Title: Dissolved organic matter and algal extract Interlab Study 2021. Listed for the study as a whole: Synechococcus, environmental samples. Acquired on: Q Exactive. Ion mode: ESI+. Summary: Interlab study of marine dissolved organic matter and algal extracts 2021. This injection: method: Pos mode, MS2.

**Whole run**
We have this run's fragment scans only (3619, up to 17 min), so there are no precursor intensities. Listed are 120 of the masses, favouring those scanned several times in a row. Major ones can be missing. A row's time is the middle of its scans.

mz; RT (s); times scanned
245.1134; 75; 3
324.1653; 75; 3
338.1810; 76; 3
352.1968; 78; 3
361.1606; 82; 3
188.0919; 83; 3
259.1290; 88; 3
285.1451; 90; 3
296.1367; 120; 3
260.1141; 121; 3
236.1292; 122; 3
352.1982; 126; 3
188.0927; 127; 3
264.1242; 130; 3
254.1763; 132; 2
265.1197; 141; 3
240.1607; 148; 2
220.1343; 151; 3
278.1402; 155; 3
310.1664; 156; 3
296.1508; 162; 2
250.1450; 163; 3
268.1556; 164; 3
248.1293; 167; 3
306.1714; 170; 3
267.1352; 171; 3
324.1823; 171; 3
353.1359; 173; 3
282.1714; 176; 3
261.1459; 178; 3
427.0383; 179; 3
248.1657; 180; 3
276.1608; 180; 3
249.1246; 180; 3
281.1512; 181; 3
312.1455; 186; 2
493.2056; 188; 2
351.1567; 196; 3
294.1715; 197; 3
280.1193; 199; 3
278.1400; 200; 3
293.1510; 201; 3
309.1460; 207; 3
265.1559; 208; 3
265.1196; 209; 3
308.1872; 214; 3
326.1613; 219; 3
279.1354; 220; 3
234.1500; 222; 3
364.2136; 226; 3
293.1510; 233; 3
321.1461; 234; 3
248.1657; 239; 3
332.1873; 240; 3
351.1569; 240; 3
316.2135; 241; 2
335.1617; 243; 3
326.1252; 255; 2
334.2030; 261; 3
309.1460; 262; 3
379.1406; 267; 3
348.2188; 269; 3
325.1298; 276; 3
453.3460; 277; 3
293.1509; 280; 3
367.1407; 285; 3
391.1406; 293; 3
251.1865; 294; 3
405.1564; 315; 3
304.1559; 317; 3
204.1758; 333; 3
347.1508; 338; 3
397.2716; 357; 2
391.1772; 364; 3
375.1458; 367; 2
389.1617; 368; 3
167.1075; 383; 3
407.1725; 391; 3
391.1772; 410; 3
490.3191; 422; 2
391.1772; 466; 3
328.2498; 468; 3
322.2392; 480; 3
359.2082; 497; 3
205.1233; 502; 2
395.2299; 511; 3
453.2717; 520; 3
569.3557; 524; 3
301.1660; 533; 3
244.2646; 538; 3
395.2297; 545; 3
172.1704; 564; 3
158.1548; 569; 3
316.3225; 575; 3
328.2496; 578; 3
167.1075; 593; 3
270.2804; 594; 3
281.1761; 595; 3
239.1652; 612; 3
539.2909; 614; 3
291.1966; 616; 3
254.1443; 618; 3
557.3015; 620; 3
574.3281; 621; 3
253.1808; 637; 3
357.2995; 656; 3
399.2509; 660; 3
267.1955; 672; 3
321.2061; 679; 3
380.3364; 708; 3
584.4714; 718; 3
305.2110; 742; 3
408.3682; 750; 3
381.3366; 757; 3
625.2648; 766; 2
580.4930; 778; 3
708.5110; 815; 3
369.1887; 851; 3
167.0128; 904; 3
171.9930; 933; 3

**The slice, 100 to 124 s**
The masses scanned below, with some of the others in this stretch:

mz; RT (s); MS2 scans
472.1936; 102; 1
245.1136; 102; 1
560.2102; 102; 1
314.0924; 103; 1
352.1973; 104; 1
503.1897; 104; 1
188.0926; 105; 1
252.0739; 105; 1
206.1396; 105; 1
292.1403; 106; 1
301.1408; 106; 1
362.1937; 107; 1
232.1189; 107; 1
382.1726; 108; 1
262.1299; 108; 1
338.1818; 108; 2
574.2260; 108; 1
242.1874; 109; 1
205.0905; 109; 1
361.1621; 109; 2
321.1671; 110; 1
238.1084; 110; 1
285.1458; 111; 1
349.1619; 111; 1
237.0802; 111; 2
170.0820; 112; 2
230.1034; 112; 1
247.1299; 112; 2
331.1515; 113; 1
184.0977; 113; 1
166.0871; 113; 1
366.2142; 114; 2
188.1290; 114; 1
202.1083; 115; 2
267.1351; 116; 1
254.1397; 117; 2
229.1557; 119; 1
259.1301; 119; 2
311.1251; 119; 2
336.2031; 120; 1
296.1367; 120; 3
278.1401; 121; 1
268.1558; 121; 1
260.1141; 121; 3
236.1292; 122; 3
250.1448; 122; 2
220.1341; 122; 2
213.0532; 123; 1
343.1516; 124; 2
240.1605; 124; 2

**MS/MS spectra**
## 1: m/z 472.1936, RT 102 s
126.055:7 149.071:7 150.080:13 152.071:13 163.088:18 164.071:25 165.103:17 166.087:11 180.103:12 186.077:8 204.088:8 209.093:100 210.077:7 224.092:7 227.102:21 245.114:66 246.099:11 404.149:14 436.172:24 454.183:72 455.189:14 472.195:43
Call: Tentative composition C20H30N3O10+. Estimated probability 0.64.
Fragment ions: 126.055 C6H8NO2+; 149.071 C8H9N2O+; 150.080 C8H10N2O+•; 152.071 C8H10NO2+; 163.088 C9H11N2O+; 164.071 C9H10NO2+; 165.103 C9H13N2O+; 166.087 C9H12NO2+; 180.103 C10H14NO2+; 186.077 C8H12NO4+; 204.088 C8H14NO5+; 209.093 C10H13N2O3+; 210.077 C10H12NO4+; 224.092 C11H14NO4+; 245.114 C10H17N2O5+; 246.099 C10H16NO6+; 404.149 C19H22N3O7+; 454.183 C20H28N3O9+ (H2O lost); 472.195 precursor

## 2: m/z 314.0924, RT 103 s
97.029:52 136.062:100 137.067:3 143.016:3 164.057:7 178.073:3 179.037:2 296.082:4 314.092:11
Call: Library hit: 5'-Deoxy-5'-(methylsulfinyl)adenosine; C11H15N5O4S; [M+H]+; CS(=O)CC1OC(n2cnc3c(N)ncnc32)C(O)C1O. Class: Nucleosides, nucleotides, and analogues / 5'-deoxyribonucleosides.
Fragment ions: 97.029 C5H5O2+; 143.016 C6H7O2S+ (C5H9N5O2 lost); 164.057 C6H6N5O+ (C5H10O3S lost); 178.073 C7H8N5O+ (C4H8O3S lost); 314.092 precursor

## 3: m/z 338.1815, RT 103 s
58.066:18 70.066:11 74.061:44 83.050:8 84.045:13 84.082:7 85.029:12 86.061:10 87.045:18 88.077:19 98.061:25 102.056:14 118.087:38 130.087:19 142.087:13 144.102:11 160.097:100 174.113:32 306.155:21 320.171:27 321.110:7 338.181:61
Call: The ion is C14H28NO8+. Estimated probability 1.00. Class: Organooxygen compounds.
Fragment ions: 58.066 C3H8N+; 70.066 C4H8N+; 74.061 C3H8NO+; 83.050 C5H7O+; 84.045 C4H6NO+; 84.082 C5H10N+; 85.029 C4H5O2+; 86.061 C4H8NO+; 87.045 C4H7O2+; 88.077 C4H10NO+; 98.061 C5H8NO+; 102.056 C4H8NO2+; 118.087 C5H12NO2+; 130.087 C6H12NO2+; 142.087 C7H12NO2+ (C7H16O6 lost); 144.102 C7H14NO2+ (C7H14O6 lost); 160.097 C7H14NO3+ (C7H14O5 lost); 174.113 C8H16NO3+ (C6H12O5 lost); 306.155 C13H24NO7+ (CH4O lost); 320.171 C14H26NO7+ (H2O lost); 338.181 precursor

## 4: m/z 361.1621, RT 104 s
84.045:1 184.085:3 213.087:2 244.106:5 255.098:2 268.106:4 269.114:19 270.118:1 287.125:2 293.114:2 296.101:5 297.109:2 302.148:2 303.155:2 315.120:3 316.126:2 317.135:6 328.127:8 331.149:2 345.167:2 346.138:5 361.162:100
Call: Tentative composition C15H25N2O8+. Estimated probability 0.75.
Fragment ions: 84.045 C4H6NO+; 184.085 C8H12N2O3+•; 213.087 C9H13N2O4+ (C6H12O4 lost); 244.106 C10H16N2O5+•; 255.098 C11H15N2O5+ (C4H10O3 lost); 268.106 C12H16N2O5+•; 269.114 C12H17N2O5+ (C3H8O3 lost); 287.125 C12H19N2O6+ (C3H6O2 lost); 293.114 C14H17N2O5+; 296.101 C13H16N2O6+•; 297.109 C13H17N2O6+; 302.148 C13H22N2O6+•; 303.155 C13H23N2O6+ (C2H2O2 lost); 315.120 C13H19N2O7+ (C2H6O lost); 317.135 C13H21N2O7+ (C2H4O lost); 328.127 C14H20N2O7+•; 346.138 C14H22N2O8+•; 361.162 precursor
Chance of each structure for C15H24N2O8 [M+H]+: COC1=C(NCC(C)=O)CC(O)(CO)C(O)C1=NC(C(=O)O)C(C)O (0.10); COC1=C(NC=C(O)CO)CC(O)(CO)CC1=NC(C(=O)O)C(C)O (in silico) (0.06); not listed (0.84)

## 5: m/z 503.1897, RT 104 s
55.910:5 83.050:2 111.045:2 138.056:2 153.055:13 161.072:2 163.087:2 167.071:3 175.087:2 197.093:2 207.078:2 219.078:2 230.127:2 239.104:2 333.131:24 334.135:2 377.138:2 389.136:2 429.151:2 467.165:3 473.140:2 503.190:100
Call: Formula candidates: C21H31N2O12+ 0.60. Under C21H31N2O12+: assigned ions: 429.151 C18H25N2O10+, 389.136 C19H21N2O7+, 377.138 C18H21N2O7+, 333.131 C13H21N2O8+, 239.104 C11H15N2O4+, 219.078 C11H11N2O3+, 207.078 C10H11N2O3+, 197.093 C9H13N2O3+, 175.087 C10H11N2O+, 167.071 C9H11O3+, 163.087 C9H11N2O+, 161.072 C9H9N2O+, 153.055 C8H9O3+, 138.056 C7H8NO2+, 111.045 C6H7O2+, 83.050 C5H7O+.

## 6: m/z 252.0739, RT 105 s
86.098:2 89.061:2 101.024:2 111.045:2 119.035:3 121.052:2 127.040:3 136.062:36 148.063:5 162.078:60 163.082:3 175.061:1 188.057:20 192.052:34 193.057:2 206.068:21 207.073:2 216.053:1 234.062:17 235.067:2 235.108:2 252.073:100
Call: Tentatively 2-(9H-purin-6-ylamino)butanedioic acid, O=C(O)CC(Nc1ncnc2[nH]cnc12)C(=O)O (C9H9N5O4, [M+H]+). Estimated probability 0.69. Class: Carboxylic acids and derivatives.
Fragment ions: 119.035 C4H7O4+ (C5H3N5 lost); 127.040 C6H7O3+ (C3H3N5O lost); 136.062 C5H6N5+ (C4H4O4 lost); 148.063 C6H6N5+ (C3H4O4 lost); 162.078 C7H8N5+ (C2H2O4 lost); 188.057 C8H6N5O+ (CH2O2 + H2O lost); 192.052 C7H6N5O2+ (C2H4O2 lost); 206.068 C8H8N5O2+ (CH2O2 lost); 252.073 precursor
Chance of each structure for C9H9N5O4 [M+H]+: 2-(9H-purin-6-ylamino)butanedioic acid, O=C(O)CC(Nc1ncnc2[nH]cnc12)C(=O)O (0.69); not listed (0.31)

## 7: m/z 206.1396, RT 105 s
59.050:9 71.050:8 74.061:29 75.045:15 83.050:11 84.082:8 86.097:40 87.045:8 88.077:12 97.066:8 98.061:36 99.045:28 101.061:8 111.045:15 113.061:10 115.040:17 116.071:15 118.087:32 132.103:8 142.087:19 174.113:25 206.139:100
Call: The ion is C9H20NO4+. Estimated probability 0.97.
Fragment ions: 59.050 C3H7O+ (C6H13NO3 lost); 71.050 C4H7O+ (C5H13NO3 lost); 74.061 C3H8NO+ (C6H12O3 lost); 75.045 C3H7O2+ (C6H13NO2 lost); 83.050 C5H7O+; 84.082 C5H10N+ (C4H10O4 lost); 86.097 C5H12N+ (C4H8O4 lost); 87.045 C4H7O2+ (C5H13NO2 lost); 88.077 C4H10NO+ (C5H10O3 lost); 97.066 C6H9O+; 98.061 C5H8NO+; 99.045 C5H7O2+; 101.061 C5H9O2+ (C4H11NO2 lost); 111.045 C6H7O2+; 113.061 C6H9O2+; 116.071 C5H10NO2+ (C4H10O2 lost); 118.087 C5H12NO2+ (C4H8O2 lost); 132.103 C6H14NO2+ (C3H6O2 lost); 142.087 C7H12NO2+; 174.113 C8H16NO3+ (CH4O lost); 206.139 precursor

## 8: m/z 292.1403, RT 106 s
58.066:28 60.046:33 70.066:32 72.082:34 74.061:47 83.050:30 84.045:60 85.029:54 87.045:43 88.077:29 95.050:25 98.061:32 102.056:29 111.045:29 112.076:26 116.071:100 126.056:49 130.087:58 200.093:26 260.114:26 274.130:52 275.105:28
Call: The ion is C12H22NO7+. Estimated probability 0.99.
Fragment ions: 58.066 C3H8N+; 60.046 C2H6NO+; 70.066 C4H8N+; 72.082 C4H10N+; 74.061 C3H8NO+; 83.050 C5H7O+; 84.045 C4H6NO+; 85.029 C4H5O2+; 87.045 C4H7O2+; 88.077 C4H10NO+; 95.050 C6H7O+ (C6H15NO6 lost); 98.061 C5H8NO+ (C7H14O6 lost); 102.056 C4H8NO2+ (C8H14O5 lost); 111.045 C6H7O2+ (C6H15NO5 lost); 112.076 C6H10NO+ (C6H12O6 lost); 116.071 C5H10NO2+ (C7H12O5 lost); 126.056 C6H8NO2+ (C6H14O5 lost); 130.087 C6H12NO2+ (C6H10O5 lost); 200.093 C9H14NO4+ (C3H8O3 lost); 260.114 C11H18NO6+ (CH4O lost); 274.130 C12H20NO6+ (H2O lost)

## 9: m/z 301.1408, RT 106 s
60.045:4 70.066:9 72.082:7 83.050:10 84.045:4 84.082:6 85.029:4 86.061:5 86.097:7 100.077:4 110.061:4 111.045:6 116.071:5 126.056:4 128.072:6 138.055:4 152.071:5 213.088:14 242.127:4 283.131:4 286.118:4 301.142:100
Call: The ion is C13H21N2O6+. Estimated probability 0.91.
Fragment ions: 60.045 C2H6NO+; 70.066 C4H8N+; 72.082 C4H10N+; 83.050 C5H7O+; 84.045 C4H6NO+; 84.082 C5H10N+; 85.029 C4H5O2+; 86.061 C4H8NO+; 86.097 C5H12N+; 100.077 C5H10NO+; 110.061 C6H8NO+ (C7H13NO5 lost); 111.045 C6H7O2+ (C7H14N2O4 lost); 116.071 C5H10NO2+ (C8H11NO4 lost); 126.056 C6H8NO2+ (C7H13NO4 lost); 128.072 C6H10NO2+ (C7H11NO4 lost); 138.055 C7H8NO2+ (C6H13NO4 lost); 152.071 C8H10NO2+ (C5H11NO4 lost); 213.088 C9H13N2O4+ (C4H8O2 lost); 242.127 C11H18N2O4+•; 283.131 C13H19N2O5+ (H2O lost); 286.118 C12H18N2O6+•; 301.142 precursor

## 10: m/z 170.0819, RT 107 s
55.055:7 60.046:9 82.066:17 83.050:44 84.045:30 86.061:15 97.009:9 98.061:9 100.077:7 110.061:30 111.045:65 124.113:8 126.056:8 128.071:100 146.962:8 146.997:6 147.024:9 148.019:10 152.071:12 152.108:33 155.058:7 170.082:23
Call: The ion is C8H12NO3+. Estimated probability 0.99.
Fragment ions: 55.055 C4H7+ (C4H5NO3 lost); 60.046 C2H6NO+ (C6H6O2 lost); 82.066 C5H8N+ (C3H4O3 lost); 83.050 C5H7O+ (C3H5NO2 lost); 84.045 C4H6NO+ (C4H6O2 lost); 86.061 C4H8NO+ (C4H4O2 lost); 98.061 C5H8NO+ (C3H4O2 lost); 100.077 C5H10NO+ (C3H2O2 lost); 110.061 C6H8NO+ (C2H4O2 lost); 111.045 C6H7O2+ (C2H5NO lost); 126.056 C6H8NO2+ (C2H4O lost); 128.071 C6H10NO2+ (C2H2O lost); 152.071 C8H10NO2+ (H2O lost); 170.082 precursor

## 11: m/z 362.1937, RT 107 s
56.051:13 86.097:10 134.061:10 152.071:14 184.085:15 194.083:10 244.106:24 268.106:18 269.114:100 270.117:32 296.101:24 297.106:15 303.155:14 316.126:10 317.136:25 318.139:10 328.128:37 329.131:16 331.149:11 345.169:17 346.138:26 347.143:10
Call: Probably not a sample metabolite as such: calcium adduct ion, CaC15H34N2O3S+. Estimated probability 0.67.

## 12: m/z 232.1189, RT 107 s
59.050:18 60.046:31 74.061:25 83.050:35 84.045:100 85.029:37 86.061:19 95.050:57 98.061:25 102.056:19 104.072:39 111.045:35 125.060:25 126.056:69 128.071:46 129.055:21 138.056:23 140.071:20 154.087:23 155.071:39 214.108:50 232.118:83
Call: The ion is C10H18NO5+. Estimated probability 1.00.
Fragment ions: 59.050 C3H7O+ (C7H11NO4 lost); 60.046 C2H6NO+ (C8H12O4 lost); 74.061 C3H8NO+ (C7H10O4 lost); 83.050 C5H7O+ (C5H11NO4 lost); 84.045 C4H6NO+ (C6H12O4 lost); 85.029 C4H5O2+ (C6H13NO3 lost); 86.061 C4H8NO+ (C6H10O4 lost); 95.050 C6H7O+ (C4H11NO4 lost); 98.061 C5H8NO+ (C5H10O4 lost); 102.056 C4H8NO2+ (C6H10O3 lost); 104.072 C4H10NO2+ (C6H8O3 lost); 111.045 C6H7O2+ (C4H11NO3 lost); 125.060 C7H9O2+ (C3H9NO3 lost); 126.056 C6H8NO2+ (C4H10O3 lost); 128.071 C6H10NO2+ (C4H8O3 lost); 129.055 C6H9O3+ (C4H9NO2 lost); 138.056 C7H8NO2+; 140.071 C7H10NO2+ (C3H8O3 lost); 154.087 C8H12NO2+ (C2H6O3 lost); 155.071 C8H11O3+ (C2H7NO2 lost); 214.108 C10H16NO4+ (H2O lost); 232.118 precursor

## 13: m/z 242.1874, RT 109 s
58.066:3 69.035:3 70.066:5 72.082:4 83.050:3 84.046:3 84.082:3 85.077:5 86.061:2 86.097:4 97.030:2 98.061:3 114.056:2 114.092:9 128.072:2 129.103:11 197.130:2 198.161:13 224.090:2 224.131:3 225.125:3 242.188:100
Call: Tentative composition C12H24N3O2+. The call may need more than this one scan. Estimated probability 0.60.
Fragment ions: 58.066 C3H8N+ (C9H16N2O2 lost); 69.035 C4H5O+ (C8H19N3O lost); 70.066 C4H8N+ (C8H16N2O2 lost); 72.082 C4H10N+ (C8H14N2O2 lost); 83.050 C5H7O+ (C7H17N3O lost); 84.046 C4H6NO+ (C8H18N2O lost); 84.082 C5H10N+ (C7H14N2O2 lost); 85.077 C4H9N2+ (C8H15NO2 lost); 86.061 C4H8NO+ (C8H16N2O lost); 86.097 C5H12N+ (C7H12N2O2 lost); 97.030 C5H5O2+ (C7H19N3 lost); 98.061 C5H8NO+ (C7H16N2O lost); 114.056 C5H8NO2+ (C7H16N2 lost); 114.092 C6H12NO+ (C6H12N2O lost); 128.072 C6H10NO2+ (C6H14N2 lost); 129.103 C6H13N2O+ (C6H11NO lost); 197.130 C10H17N2O2+ (C2H7N lost); 198.161 C10H20N3O+ (C2H4O lost); 242.188 precursor

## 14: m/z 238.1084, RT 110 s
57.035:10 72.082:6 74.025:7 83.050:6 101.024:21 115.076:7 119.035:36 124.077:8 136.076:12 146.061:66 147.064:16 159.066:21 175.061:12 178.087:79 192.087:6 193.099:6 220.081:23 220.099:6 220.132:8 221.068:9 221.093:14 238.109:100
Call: Ion C12H16NO4+, likely [M+H]+ of C12H15NO4; structure open. Estimated probability 0.92. Class: Carboxylic acids and derivatives.
Fragment ions: 57.035 C3H5O+ (C9H11NO3 lost); 72.082 C4H10N+ (C8H6O4 lost); 74.025 C2H4NO2+ (C10H12O2 lost); 83.050 C5H7O+ (C7H9NO3 lost); 101.024 C4H5O3+ (C8H11NO lost); 115.076 C6H11O2+ (C6H5NO2 lost); 119.035 C4H7O4+ (C8H9N lost); 124.077 C7H10NO+ (C5H6O3 lost); 136.076 C8H10NO+ (C4H6O3 lost); 146.061 C9H8NO+ (C3H8O3 lost); 159.066 C7H11O4+ (C5H5N lost); 178.087 C10H12NO2+ (C2H4O2 lost); 220.099 C12H14NO3+ (H2O lost); 238.109 precursor

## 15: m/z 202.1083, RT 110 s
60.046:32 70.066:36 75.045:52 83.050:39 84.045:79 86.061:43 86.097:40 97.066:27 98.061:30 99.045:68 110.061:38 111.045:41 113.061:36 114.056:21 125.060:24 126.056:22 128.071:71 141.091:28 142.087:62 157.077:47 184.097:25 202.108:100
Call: The ion is C9H16NO4+. Estimated probability 1.00.
Fragment ions: 60.046 C2H6NO+ (C7H10O3 lost); 70.066 C4H8N+ (C5H8O4 lost); 75.045 C3H7O2+ (C6H9NO2 lost); 83.050 C5H7O+ (C4H9NO3 lost); 84.045 C4H6NO+ (C5H10O3 lost); 86.061 C4H8NO+ (C5H8O3 lost); 86.097 C5H12N+ (C4H4O4 lost); 97.066 C6H9O+ (C3H7NO3 lost); 98.061 C5H8NO+ (C4H8O3 lost); 99.045 C5H7O2+ (C4H9NO2 lost); 110.061 C6H8NO+ (C3H8O3 lost); 111.045 C6H7O2+ (C3H9NO2 lost); 113.061 C6H9O2+ (C3H7NO2 lost); 114.056 C5H8NO2+ (C4H8O2 lost); 125.060 C7H9O2+ (C2H7NO2 lost); 126.056 C6H8NO2+ (C3H8O2 lost); 128.071 C6H10NO2+ (C3H6O2 lost); 141.091 C8H13O2+ (CH3NO2 lost); 142.087 C7H12NO2+ (C2H4O2 lost); 202.108 precursor

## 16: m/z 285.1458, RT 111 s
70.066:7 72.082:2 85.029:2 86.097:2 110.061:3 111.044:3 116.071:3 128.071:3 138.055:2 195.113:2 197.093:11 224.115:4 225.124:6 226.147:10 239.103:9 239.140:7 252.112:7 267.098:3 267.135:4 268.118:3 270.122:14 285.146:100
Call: Tentative composition C13H21N2O5+. A better scan would help confirm this. Estimated probability 0.71.
Fragment ions: 70.066 C4H8N+; 72.082 C4H10N+; 85.029 C4H5O2+; 86.097 C5H12N+ (C8H9NO5 lost); 110.061 C6H8NO+ (C7H13NO4 lost); 111.044 C6H7O2+ (C7H14N2O3 lost); 116.071 C5H10NO2+ (C8H11NO3 lost); 128.071 C6H10NO2+ (C7H11NO3 lost); 138.055 C7H8NO2+ (C6H13NO3 lost); 195.113 C10H15N2O2+ (C3H6O3 lost); 197.093 C9H13N2O3+ (C4H8O2 lost); 225.124 C11H17N2O3+ (C2H4O2 lost); 239.103 C11H15N2O4+ (C2H6O lost); 239.140 C12H19N2O3+ (CH2O2 lost); 252.112 C12H16N2O4+•; 267.135 C13H19N2O4+ (H2O lost); 270.122 C12H18N2O5+•; 285.146 precursor

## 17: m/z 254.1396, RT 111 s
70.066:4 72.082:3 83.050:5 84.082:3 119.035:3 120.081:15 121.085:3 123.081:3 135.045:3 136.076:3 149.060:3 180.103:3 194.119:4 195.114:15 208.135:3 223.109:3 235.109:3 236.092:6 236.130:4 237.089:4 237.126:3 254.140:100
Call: Ion C13H20NO4+, likely [M+H]+ of C13H19NO4; structure open. Estimated probability 0.79.
Fragment ions: 70.066 C4H8N+ (C9H12O4 lost); 72.082 C4H10N+ (C9H10O4 lost); 83.050 C5H7O+ (C8H13NO3 lost); 84.082 C5H10N+ (C8H10O4 lost); 119.035 C4H7O4+ (C9H13N lost); 120.081 C8H10N+ (C5H10O4 lost); 135.045 C8H7O2+ (C5H13NO2 lost); 136.076 C8H10NO+ (C5H10O3 lost); 149.060 C9H9O2+ (C4H11NO2 lost); 180.103 C10H14NO2+ (C3H6O2 lost); 194.119 C11H16NO2+ (C2H4O2 lost); 208.135 C12H18NO2+ (CH2O2 lost); 236.130 C13H18NO3+ (H2O lost); 254.140 precursor

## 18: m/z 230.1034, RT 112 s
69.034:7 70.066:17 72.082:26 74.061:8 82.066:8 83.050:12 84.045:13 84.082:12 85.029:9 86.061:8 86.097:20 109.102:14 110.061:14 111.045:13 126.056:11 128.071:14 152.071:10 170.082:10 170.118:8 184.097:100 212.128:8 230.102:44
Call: The ion is C10H16NO5+. Estimated probability 1.00.
Fragment ions: 69.034 C4H5O+ (C6H11NO4 lost); 70.066 C4H8N+ (C6H8O5 lost); 72.082 C4H10N+ (C6H6O5 lost); 74.061 C3H8NO+ (C7H8O4 lost); 82.066 C5H8N+ (C5H8O5 lost); 83.050 C5H7O+ (C5H9NO4 lost); 84.045 C4H6NO+ (C6H10O4 lost); 84.082 C5H10N+ (C5H6O5 lost); 85.029 C4H5O2+ (C6H11NO3 lost); 86.061 C4H8NO+ (C6H8O4 lost); 86.097 C5H12N+ (C5H4O5 lost); 109.102 C8H13+ (C2H3NO5 lost); 110.061 C6H8NO+ (C4H8O4 lost); 111.045 C6H7O2+ (C4H9NO3 lost); 126.056 C6H8NO2+ (C4H8O3 lost); 128.071 C6H10NO2+ (C4H6O3 lost); 152.071 C8H10NO2+ (C2H6O3 lost); 170.082 C8H12NO3+ (C2H4O2 lost); 184.097 C9H14NO3+ (CH2O2 lost); 230.102 precursor

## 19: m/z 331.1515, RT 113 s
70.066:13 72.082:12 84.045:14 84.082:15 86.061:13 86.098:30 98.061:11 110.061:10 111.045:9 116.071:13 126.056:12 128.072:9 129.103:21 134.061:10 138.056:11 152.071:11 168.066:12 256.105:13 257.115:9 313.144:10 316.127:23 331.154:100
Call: Formula candidates: C14H23N2O7+ 0.87. The first would be C14H22N2O7 as [M+H]+. Under C14H23N2O7+: fragments: 257.115 C11H17N2O5+, 168.066 C8H10NO3+, 152.071 C8H10NO2+, 138.056 C7H8NO2+, 134.061 C8H8NO+, 129.103 C6H13N2O+, 128.072 C6H10NO2+, 126.056 C6H8NO2+, 116.071 C5H10NO2+, 111.045 C6H7O2+, 110.061 C6H8NO+, 98.061 C5H8NO+, 86.098 C5H12N+, 86.061 C4H8NO+, 84.082 C5H10N+, 84.045 C4H6NO+, 72.082 C4H10N+, 70.066 C4H8N+. Precursor loses C8H13NO5 to 128.072.

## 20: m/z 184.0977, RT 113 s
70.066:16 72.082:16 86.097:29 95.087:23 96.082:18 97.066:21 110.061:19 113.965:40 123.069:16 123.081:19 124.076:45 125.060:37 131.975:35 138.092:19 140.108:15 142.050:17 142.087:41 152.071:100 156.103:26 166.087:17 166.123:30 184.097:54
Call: The ion is C9H14NO3+. Estimated probability 0.99.
Fragment ions: 70.066 C4H8N+ (C5H6O3 lost); 72.082 C4H10N+ (C5H4O3 lost); 86.097 C5H12N+ (C4H2O3 lost); 95.087 C7H11+ (C2H3NO3 lost); 96.082 C6H10N+ (C3H4O3 lost); 97.066 C6H9O+ (C3H5NO2 lost); 110.061 C6H8NO+ (C3H6O2 lost); 124.076 C7H10NO+ (C2H4O2 lost); 125.060 C7H9O2+ (C2H5NO lost); 138.092 C8H12NO+ (CH2O2 lost); 140.108 C8H14NO+ (CO2 lost); 142.050 C6H8NO3+ (C3H6 lost); 142.087 C7H12NO2+ (C2H2O lost); 152.071 C8H10NO2+ (CH4O lost); 156.103 C8H14NO2+ (CO lost); 166.087 C9H12NO2+ (H2O lost); 184.097 precursor

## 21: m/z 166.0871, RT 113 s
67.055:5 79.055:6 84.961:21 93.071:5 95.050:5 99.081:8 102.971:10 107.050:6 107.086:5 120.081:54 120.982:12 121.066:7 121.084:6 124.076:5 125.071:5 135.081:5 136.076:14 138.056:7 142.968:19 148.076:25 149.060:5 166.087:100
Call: Ion C9H12NO2+, likely [M+H]+ of C9H11NO2; structure open. Estimated probability 0.89.
Fragment ions: 67.055 C5H7+ (C4H5NO2 lost); 79.055 C6H7+ (C3H5NO2 lost); 93.071 C7H9+ (C2H3NO2 lost); 95.050 C6H7O+ (C3H5NO lost); 99.081 C6H11O+ (C3HNO lost); 107.050 C7H7O+ (C2H5NO lost); 107.086 C8H11+ (CHNO2 lost); 120.081 C8H10N+ (CH2O2 lost); 121.066 C8H9O+ (CH3NO lost); 124.076 C7H10NO+ (C2H2O lost); 136.076 C8H10NO+ (CH2O lost); 138.056 C7H8NO2+ (C2H4 lost); 148.076 C9H10NO+ (H2O lost); 149.060 C9H9O2+ (NH3 lost); 166.087 precursor

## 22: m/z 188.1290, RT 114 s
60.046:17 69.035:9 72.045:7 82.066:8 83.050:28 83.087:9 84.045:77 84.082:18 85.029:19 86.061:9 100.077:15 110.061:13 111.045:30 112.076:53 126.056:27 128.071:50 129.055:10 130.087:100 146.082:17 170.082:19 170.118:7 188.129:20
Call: The ion is C9H18NO3+. Estimated probability 0.99.
Fragment ions: 60.046 C2H6NO+ (C7H12O2 lost); 69.035 C4H5O+ (C5H13NO2 lost); 72.045 C3H6NO+ (C6H12O2 lost); 82.066 C5H8N+ (C4H10O3 lost); 83.050 C5H7O+ (C4H11NO2 lost); 83.087 C6H11+ (C3H7NO3 lost); 84.045 C4H6NO+ (C5H12O2 lost); 84.082 C5H10N+ (C4H8O3 lost); 85.029 C4H5O2+ (C5H13NO lost); 86.061 C4H8NO+ (C5H10O2 lost); 100.077 C5H10NO+ (C4H8O2 lost); 110.061 C6H8NO+; 111.045 C6H7O2+; 112.076 C6H10NO+ (C3H8O2 lost); 126.056 C6H8NO2+; 128.071 C6H10NO2+ (C3H8O lost); 129.055 C6H9O3+ (C3H9N lost); 130.087 C6H12NO2+ (C3H6O lost); 146.082 C6H12NO3+ (C3H6 lost); 170.118 C9H16NO2+ (H2O lost); 188.129 precursor

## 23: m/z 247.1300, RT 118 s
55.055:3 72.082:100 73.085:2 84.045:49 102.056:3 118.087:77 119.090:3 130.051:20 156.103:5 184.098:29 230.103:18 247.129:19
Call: [M+H]+ of C10H18N2O5, probably gamma-glutamylvaline, CC(C)C(NC(=O)CCC(N)C(=O)O)C(=O)O. Estimated probability 0.71. Class: Carboxylic acids and derivatives.
Fragment ions: 72.082 C4H10N+ valine immonium; 84.045 C4H6NO+ (C6H13NO4 lost); 118.087 C5H12NO2+ (piece *NC(C(=O)O)C(C)C); 130.051 C5H8NO3+ (piece *C(=O)CCC(N)C(=O)O); 156.103 C8H14NO2+ (C2H5NO3 lost); 184.098 C9H14NO3+ (CH5NO2 lost); 230.103 C10H16NO5+ (NH3 lost); 247.129 precursor
Chance of each structure for C10H18N2O5 [M+H]+: gamma-glutamylvaline, CC(C)C(NC(=O)CCC(N)C(=O)O)C(=O)O (0.71); 2-amino-5-[[(1S)-1-carboxybutyl]amino]-5-oxopentanoic acid, CCCC(NC(=O)CCC(N)C(=O)O)C(=O)O (0.04); not listed (0.25)

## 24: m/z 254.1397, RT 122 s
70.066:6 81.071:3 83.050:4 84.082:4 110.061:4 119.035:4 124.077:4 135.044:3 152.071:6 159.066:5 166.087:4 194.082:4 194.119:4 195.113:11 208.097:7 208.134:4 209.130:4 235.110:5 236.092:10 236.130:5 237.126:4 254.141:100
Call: Tentative composition C13H20NO4+. Estimated probability 0.82.
Fragment ions: 70.066 C4H8N+ (C9H12O4 lost); 81.071 C6H9+ (C7H11NO4 lost); 83.050 C5H7O+ (C8H13NO3 lost); 84.082 C5H10N+ (C8H10O4 lost); 110.061 C6H8NO+ (C7H12O3 lost); 119.035 C4H7O4+ (C9H13N lost); 124.077 C7H10NO+ (C6H10O3 lost); 135.044 C8H7O2+ (C5H13NO2 lost); 152.071 C8H10NO2+ (C5H10O2 lost); 159.066 C7H11O4+ (C6H9N lost); 166.087 C9H12NO2+ (C4H8O2 lost); 194.082 C10H12NO3+ (C3H8O lost); 194.119 C11H16NO2+ (C2H4O2 lost); 208.134 C12H18NO2+ (CH2O2 lost); 236.130 C13H18NO3+ (H2O lost); 254.141 precursor

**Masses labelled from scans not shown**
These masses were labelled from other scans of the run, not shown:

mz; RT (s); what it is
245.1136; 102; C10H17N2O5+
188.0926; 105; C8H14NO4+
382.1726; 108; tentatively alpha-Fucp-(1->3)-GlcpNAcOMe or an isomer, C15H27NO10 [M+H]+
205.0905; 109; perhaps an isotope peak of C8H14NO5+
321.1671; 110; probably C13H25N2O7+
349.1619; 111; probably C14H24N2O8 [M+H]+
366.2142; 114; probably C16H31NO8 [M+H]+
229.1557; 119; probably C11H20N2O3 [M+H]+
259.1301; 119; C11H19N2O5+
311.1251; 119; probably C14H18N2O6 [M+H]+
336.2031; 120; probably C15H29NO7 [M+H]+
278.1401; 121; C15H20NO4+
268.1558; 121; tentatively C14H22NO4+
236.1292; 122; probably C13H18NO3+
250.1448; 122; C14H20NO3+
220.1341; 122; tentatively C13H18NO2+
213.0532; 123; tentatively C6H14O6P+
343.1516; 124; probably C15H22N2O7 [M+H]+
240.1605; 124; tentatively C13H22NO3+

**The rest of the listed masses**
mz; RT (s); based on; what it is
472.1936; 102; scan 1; tentatively C20H30N3O10+
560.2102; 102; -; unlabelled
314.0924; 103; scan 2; putatively 5'-Deoxy-5'-(methylsulfinyl)adenosine, C11H15N5O4S [M+H]+
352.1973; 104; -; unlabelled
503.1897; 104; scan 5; unlabelled
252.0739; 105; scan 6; tentatively 2-(9H-purin-6-ylamino)butanedioic acid, C9H9N5O4 [M+H]+
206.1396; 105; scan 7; C9H20NO4+
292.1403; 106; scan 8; C12H22NO7+
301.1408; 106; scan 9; C13H21N2O6+
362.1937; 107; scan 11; probably a calcium adduct ion
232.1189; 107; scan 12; C10H18NO5+
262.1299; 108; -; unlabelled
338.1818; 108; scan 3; C14H28NO8+
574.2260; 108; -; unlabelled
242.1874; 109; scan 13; tentatively C12H24N3O2+
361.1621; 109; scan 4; tentatively C15H25N2O8+
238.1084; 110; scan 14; probably C12H15NO4 [M+H]+
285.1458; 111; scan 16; tentatively C13H21N2O5+
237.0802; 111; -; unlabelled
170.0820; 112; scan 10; C8H12NO3+
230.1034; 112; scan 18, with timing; probably [M+H-NH3]+ of the molecule that gives 247.1299 (likely gamma-glutamylvaline)
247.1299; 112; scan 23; likely gamma-glutamylvaline, C10H18N2O5 [M+H]+
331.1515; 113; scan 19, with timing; probably [M+H-H2O]+ of the molecule that gives 349.1619 (C14H24N2O8)
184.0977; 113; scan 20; C9H14NO3+
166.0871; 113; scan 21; probably C9H11NO2 [M+H]+
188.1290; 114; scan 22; C9H18NO3+
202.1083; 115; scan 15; C9H16NO4+
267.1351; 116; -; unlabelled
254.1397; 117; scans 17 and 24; probably C13H19NO4 [M+H]+
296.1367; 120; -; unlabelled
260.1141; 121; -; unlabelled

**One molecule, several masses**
- At 111 s, 2 masses probably come from one molecule, C14H24N2O8: 349.1619 [M+H]+ and 331.1515 [M+H-H2O]+.
- At 112 s, 2 masses probably come from one molecule, likely gamma-glutamylvaline (C10H18N2O5): 247.1299 [M+H]+ and 230.1034 [M+H-NH3]+.